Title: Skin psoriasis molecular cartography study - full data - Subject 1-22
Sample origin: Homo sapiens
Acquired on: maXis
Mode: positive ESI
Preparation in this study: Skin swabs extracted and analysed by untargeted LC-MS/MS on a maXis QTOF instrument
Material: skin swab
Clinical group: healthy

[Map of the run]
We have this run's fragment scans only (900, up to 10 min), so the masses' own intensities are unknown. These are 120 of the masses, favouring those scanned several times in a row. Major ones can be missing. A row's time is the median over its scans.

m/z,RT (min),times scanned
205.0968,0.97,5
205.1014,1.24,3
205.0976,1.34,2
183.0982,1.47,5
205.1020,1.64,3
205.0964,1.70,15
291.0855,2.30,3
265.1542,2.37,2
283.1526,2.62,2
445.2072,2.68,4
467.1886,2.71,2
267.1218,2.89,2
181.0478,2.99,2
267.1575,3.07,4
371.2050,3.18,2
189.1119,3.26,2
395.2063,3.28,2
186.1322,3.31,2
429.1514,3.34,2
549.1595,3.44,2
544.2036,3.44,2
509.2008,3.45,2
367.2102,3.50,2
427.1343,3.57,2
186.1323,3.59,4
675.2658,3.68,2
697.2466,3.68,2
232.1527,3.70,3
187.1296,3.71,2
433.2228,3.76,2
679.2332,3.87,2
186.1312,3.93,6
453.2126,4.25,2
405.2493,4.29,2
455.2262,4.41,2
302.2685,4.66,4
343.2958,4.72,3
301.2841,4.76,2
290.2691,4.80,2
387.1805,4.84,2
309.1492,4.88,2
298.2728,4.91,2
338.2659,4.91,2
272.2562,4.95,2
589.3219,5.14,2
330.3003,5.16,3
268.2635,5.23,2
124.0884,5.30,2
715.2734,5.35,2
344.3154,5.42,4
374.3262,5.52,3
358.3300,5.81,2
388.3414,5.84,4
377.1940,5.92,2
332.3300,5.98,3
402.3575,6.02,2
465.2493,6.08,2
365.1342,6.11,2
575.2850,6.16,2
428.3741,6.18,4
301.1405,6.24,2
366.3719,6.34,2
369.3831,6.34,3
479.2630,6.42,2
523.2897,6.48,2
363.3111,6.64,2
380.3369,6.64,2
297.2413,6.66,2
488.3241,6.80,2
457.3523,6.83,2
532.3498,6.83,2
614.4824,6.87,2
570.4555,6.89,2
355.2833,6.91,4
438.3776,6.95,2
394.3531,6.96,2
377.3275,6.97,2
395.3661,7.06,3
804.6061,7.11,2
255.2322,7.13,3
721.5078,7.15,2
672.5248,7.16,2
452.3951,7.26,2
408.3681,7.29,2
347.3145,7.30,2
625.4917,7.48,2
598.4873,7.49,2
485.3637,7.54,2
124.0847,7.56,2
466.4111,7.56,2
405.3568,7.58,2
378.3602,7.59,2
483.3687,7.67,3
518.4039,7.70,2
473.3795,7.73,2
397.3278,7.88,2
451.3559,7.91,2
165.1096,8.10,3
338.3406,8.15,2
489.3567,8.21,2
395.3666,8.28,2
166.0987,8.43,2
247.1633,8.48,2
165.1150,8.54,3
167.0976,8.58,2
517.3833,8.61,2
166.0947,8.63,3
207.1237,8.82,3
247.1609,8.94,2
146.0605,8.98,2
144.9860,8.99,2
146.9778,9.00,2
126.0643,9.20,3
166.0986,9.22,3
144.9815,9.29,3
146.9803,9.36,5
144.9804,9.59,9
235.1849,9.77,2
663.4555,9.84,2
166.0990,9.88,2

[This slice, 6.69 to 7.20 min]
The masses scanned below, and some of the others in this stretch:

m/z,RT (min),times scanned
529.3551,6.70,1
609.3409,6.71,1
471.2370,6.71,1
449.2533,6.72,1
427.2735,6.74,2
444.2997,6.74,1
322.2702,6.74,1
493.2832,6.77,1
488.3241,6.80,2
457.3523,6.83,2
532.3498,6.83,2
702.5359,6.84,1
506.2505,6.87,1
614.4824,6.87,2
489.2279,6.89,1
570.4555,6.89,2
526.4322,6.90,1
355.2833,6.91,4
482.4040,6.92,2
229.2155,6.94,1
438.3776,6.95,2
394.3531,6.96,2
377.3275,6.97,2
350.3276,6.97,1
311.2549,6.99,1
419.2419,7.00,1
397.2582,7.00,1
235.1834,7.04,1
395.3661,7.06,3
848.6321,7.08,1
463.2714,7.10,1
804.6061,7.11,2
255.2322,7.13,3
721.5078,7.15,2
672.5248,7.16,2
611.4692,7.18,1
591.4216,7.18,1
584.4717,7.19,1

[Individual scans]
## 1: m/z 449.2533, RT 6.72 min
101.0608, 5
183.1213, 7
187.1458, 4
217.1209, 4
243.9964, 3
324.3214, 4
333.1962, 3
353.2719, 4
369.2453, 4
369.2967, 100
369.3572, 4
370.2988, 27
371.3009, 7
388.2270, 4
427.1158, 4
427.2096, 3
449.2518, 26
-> Likely 2-[2-(2-tetradecoxyethoxy)ethoxy]ethyl hydrogen sulfate, CCCCCCCCCCCCCCOCCOCCOCCOS(=O)(=O)O or a close isomer (C20H42O7S, [M+Na]+). Likely class: Organic sulfuric acids and derivatives.
Fragment ions:
- 449.2518 precursor
- 369.2967 C20H42NaO4+
- 369.2453 C19H38NaO3S+
- 183.1213 C11H19S+
- 101.0608 C5H9O2+

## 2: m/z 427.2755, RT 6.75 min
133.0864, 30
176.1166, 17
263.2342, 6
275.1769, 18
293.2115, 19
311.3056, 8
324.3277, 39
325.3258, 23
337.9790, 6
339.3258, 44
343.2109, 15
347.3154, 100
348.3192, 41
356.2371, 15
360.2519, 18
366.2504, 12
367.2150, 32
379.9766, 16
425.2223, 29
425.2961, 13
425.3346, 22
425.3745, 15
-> Elutes with scan 1, and together they fit one molecule, C20H42O7S, as [M+Na]+ there and [M+H]+ here. That would make the ion C20H43O7S+.

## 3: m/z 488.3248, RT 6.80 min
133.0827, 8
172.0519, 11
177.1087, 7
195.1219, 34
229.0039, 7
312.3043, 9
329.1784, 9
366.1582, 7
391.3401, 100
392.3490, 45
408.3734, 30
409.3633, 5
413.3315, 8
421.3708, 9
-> [M+NH4]+ of C22H46O8S; a weak lead is CCCCCCCCCCCCCCOCCOCCOCCOCCOS(=O)(=O)O or something close to it. Likely class: Organic sulfuric acids and derivatives.
Fragment ions:
- 391.3401 C22H47O5+
- 195.1219 C8H19O5+

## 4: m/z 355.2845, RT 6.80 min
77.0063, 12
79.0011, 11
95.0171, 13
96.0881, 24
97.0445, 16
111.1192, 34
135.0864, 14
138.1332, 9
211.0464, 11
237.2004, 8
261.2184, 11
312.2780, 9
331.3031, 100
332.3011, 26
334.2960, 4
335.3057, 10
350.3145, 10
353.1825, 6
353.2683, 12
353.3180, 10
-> Composition C21H39O4+; not identified further. A better scan would help confirm this. Some main peaks are unassigned, so the spectrum may be mixed.

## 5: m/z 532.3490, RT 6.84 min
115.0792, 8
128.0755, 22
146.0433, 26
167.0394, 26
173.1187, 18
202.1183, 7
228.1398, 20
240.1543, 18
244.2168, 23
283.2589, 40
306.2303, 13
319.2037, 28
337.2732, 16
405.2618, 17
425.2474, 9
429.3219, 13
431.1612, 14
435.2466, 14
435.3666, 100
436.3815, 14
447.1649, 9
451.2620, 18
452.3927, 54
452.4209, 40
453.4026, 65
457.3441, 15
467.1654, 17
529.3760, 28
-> Best ion formula, uncertain: C24H54NO9S+. A better scan would help confirm this.

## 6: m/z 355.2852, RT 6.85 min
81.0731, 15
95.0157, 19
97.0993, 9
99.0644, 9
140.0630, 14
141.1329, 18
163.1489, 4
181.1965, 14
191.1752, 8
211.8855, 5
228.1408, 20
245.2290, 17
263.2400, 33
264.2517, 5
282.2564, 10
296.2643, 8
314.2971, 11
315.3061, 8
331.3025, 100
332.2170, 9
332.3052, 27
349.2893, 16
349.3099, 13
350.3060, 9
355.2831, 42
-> Composition C21H39O4+; not identified further. A better scan would help confirm this. Some main peaks are unassigned, so the spectrum may be mixed.

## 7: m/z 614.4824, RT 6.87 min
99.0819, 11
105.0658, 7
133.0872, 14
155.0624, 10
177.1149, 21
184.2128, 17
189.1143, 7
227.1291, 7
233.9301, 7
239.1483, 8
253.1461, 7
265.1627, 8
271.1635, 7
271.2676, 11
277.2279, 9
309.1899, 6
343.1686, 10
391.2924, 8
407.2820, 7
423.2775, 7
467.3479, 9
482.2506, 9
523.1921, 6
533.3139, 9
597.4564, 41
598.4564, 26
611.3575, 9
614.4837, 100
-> Best ion formula, uncertain: C31H68NO10+. A better scan would help confirm this.

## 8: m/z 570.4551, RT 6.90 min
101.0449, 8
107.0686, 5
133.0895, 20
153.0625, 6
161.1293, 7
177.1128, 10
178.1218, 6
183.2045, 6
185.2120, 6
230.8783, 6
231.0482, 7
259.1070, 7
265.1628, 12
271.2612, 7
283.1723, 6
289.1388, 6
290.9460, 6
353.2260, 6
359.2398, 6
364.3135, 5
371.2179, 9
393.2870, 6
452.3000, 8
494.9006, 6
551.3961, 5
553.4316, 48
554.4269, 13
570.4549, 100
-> Best ion formula, uncertain: C36H60NO4+. A better scan would help confirm this.

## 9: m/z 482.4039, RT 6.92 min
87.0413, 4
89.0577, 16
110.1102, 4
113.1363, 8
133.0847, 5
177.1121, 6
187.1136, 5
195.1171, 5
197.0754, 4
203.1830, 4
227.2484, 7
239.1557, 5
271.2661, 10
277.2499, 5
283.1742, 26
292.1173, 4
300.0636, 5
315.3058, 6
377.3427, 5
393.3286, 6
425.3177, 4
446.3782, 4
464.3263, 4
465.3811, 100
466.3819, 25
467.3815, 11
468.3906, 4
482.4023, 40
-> Likely formula C25H52O7 ([M+NH4]+, ion C25H56NO7+). A better scan would help confirm this.
Possible structures for C25H52O7 [M+NH4]+ (probability):
- CCCCCCCCCCCCCOCCOCCOCCOCCOCCOCCO: 0.27
- CC(C)CCCCCCCCCCOCCOCCOCCOCCOCCOCCO: 0.12
- not listed: 0.61
Fragment ions:
- 482.4023 precursor
- 465.3811 C25H53O7+
- 283.1742 C12H27O7+

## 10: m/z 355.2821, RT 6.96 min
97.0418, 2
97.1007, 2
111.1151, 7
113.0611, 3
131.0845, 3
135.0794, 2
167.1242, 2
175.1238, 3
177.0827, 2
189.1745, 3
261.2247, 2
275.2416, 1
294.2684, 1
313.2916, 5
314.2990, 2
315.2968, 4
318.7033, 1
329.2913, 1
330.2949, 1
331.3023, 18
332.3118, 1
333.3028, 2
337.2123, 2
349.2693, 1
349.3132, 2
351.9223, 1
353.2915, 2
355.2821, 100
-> Best ion formula, uncertain: C21H39O4+. A better scan would help confirm this.

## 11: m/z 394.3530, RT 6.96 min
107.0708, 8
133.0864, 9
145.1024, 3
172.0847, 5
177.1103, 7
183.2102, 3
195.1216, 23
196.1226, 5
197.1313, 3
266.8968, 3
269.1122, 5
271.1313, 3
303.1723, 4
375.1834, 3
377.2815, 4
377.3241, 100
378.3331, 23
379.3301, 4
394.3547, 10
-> Best ion formula, uncertain: C21H48NO5+. Likely class: Organooxygen compounds. A better scan would help confirm this.
Fragment ions:
- 394.3547 precursor
- 377.3241 C21H45O5+
- 195.1216 C8H19O5+
- 107.0708 C4H11O3+

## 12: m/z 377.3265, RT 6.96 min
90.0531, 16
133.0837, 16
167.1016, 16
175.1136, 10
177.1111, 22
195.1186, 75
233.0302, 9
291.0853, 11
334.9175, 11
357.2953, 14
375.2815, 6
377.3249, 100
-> Composition C21H45O5+; not identified further. A better scan would help confirm this.

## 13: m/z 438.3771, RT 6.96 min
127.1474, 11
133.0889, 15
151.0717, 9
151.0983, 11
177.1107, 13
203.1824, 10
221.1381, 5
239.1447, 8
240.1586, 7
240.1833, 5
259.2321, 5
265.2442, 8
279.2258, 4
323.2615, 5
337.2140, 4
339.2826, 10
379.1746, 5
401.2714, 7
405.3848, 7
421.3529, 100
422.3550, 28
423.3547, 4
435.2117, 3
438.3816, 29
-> Likely formula C23H48O6 ([M+NH4]+, ion C23H52NO6+). A better scan would help confirm this.
Possible structures for C23H48O6 [M+NH4]+ (probability):
- 2-[2-[2-[2-(2-tridecoxyethoxy)ethoxy]ethoxy]ethoxy]ethanol, CCCCCCCCCCCCCOCCOCCOCCOCCOCCO: 0.10
- CC(C)CCCCCCCCCCOCCOCCOCCOCCOCCO: 0.03
- not listed: 0.87
Fragment ions:
- 438.3816 precursor
- 421.3529 C23H49O6+
- 151.0983 C9H13NO+•
- 127.1474 C9H19+

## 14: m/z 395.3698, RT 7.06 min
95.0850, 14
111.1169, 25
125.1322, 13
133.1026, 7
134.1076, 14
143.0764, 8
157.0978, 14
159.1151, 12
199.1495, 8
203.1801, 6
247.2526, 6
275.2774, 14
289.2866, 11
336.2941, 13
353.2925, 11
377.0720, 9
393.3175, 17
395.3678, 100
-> Best ion formula, uncertain: C29H47+. A better scan would help confirm this.

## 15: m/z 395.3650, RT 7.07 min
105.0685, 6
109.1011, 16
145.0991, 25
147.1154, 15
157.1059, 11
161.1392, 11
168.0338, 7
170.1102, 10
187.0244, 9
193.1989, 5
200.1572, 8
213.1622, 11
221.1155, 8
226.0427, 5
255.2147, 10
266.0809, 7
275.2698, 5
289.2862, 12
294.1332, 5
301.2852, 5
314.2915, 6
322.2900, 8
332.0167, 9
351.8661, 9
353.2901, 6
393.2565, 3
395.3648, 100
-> Composition C29H47+; not identified further. A better scan would help confirm this.

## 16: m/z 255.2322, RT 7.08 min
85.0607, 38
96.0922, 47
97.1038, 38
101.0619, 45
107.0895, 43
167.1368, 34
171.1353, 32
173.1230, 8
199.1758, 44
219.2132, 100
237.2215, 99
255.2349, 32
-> Likely formula C16H30O2 ([M+H]+, ion C16H31O2+).

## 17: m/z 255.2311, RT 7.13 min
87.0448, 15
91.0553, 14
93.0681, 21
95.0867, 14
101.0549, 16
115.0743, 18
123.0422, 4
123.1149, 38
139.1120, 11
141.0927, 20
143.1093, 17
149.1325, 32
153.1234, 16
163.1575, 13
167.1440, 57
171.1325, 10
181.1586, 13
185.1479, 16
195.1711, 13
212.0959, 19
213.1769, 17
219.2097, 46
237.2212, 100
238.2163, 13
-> Likely formula C16H30O2 ([M+H]+, ion C16H31O2+).

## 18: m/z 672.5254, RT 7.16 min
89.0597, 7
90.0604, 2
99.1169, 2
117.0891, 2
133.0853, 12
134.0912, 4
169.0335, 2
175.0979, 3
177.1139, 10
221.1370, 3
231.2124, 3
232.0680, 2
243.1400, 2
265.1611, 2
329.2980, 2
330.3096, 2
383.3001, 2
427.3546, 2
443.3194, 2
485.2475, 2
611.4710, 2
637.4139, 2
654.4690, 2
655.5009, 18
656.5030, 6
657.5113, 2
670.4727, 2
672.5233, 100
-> Best ion formula, uncertain: C34H74NO11+.
Fragment ions:
- 672.5233 precursor
- 655.5009 C34H71O11+
- 611.4710 C32H67O10+
- 221.1370 C10H21O5+
- 177.1139 C11H15NO+•
- 175.0979 C11H13NO+•
- 169.0335 C4H9O7+
- 133.0853 C6H13O3+
- 99.1169 C7H15+
- 89.0597 C4H9O2+

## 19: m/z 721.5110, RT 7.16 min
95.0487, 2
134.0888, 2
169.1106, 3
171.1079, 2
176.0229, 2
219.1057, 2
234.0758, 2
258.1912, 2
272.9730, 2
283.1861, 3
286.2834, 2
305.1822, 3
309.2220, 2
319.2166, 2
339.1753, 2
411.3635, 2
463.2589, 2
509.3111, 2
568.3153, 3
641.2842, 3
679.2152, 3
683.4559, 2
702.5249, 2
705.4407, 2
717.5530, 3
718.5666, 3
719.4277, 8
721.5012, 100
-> Best ion formula, uncertain: C36H74NaO12+. Another ion of the same compound would help confirm this.

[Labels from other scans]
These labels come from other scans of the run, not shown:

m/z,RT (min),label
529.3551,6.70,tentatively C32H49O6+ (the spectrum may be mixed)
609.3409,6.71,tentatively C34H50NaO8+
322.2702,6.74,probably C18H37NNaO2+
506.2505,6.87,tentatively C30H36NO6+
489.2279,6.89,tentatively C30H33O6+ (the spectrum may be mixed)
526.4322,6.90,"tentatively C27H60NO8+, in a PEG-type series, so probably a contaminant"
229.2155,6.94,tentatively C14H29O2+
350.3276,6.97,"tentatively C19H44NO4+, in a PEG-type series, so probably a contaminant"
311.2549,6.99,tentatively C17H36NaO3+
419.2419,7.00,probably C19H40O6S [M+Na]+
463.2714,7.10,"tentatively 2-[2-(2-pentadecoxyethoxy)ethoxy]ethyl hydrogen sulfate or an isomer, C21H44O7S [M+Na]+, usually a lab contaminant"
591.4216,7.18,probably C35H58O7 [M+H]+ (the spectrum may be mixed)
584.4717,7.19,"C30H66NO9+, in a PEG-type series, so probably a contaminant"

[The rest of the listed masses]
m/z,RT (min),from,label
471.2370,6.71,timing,"probably [M+2Na-H]+ of the molecule that gives 449.2533 (C20H42O7S), usually a lab contaminant"
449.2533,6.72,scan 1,"likely 2-[2-(2-tetradecoxyethoxy)ethoxy]ethyl hydrogen sulfate or an isomer, C20H42O7S [M+Na]+, usually a lab contaminant"
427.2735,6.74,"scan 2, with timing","probably [M+H]+ of the molecule that gives 449.2533 (C20H42O7S), usually a lab contaminant"
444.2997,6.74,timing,"probably [M+NH4]+ of the molecule that gives 449.2533 (C20H42O7S), usually a lab contaminant"
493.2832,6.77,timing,"probably [M+Na]+ of the molecule that gives 488.3241 (tentatively CCCCCCCCCCCCCCOCCOCCOCCOCCOS(=O)(=O)O or an isomer), usually a lab contaminant"
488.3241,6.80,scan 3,"tentatively CCCCCCCCCCCCCCOCCOCCOCCOCCOS(=O)(=O)O or an isomer, C22H46O8S [M+NH4]+, usually a lab contaminant"
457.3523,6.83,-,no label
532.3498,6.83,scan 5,tentatively C24H54NO9S+
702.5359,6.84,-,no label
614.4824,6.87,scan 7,"tentatively C31H68NO10+, in a PEG-type series, so probably a contaminant"
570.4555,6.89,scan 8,"tentatively C36H60NO4+, in a PEG-type series, so probably a contaminant"
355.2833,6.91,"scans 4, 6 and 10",probably C21H39O4+ (the spectrum may be mixed)
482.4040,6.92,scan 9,"probably C25H52O7 [M+NH4]+, in a PEG-type series, so probably a contaminant"
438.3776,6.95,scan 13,"probably C23H48O6 [M+NH4]+, in a PEG-type series, so probably a contaminant"
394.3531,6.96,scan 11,"tentatively C21H48NO5+, in a PEG-type series, so probably a contaminant"
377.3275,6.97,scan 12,probably C21H45O5+
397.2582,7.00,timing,probably [M+H]+ of the molecule that gives 419.2419 (C19H40O6S)
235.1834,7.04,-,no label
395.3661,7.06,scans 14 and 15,tentatively C29H47+
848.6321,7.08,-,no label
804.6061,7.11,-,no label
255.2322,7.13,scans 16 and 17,probably C16H30O2 [M+H]+
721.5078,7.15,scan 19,tentatively C36H74NaO12+
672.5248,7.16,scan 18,tentatively C34H74NO11+
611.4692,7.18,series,"likely a PEG-type polymer or detergent, in a series with steps of C2H4O"

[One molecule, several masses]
- At 6.72 min, 4 masses probably come from one molecule, likely 2-[2-(2-tetradecoxyethoxy)ethoxy]ethyl hydrogen sulfate or an isomer (C20H42O7S), usually a lab contaminant: 449.2533 [M+Na]+, 427.2735 [M+H]+, 444.2997 [M+NH4]+ and 471.2370 [M+2Na-H]+.
- At 6.80 min, 2 masses probably come from one molecule, tentatively CCCCCCCCCCCCCCOCCOCCOCCOCCOS(=O)(=O)O or an isomer (C22H46O8S), usually a lab contaminant: 488.3241 [M+NH4]+ and 493.2832 [M+Na]+.
- At 7.00 min, 2 masses probably come from one molecule, C19H40O6S: 419.2419 [M+Na]+ and 397.2582 [M+H]+.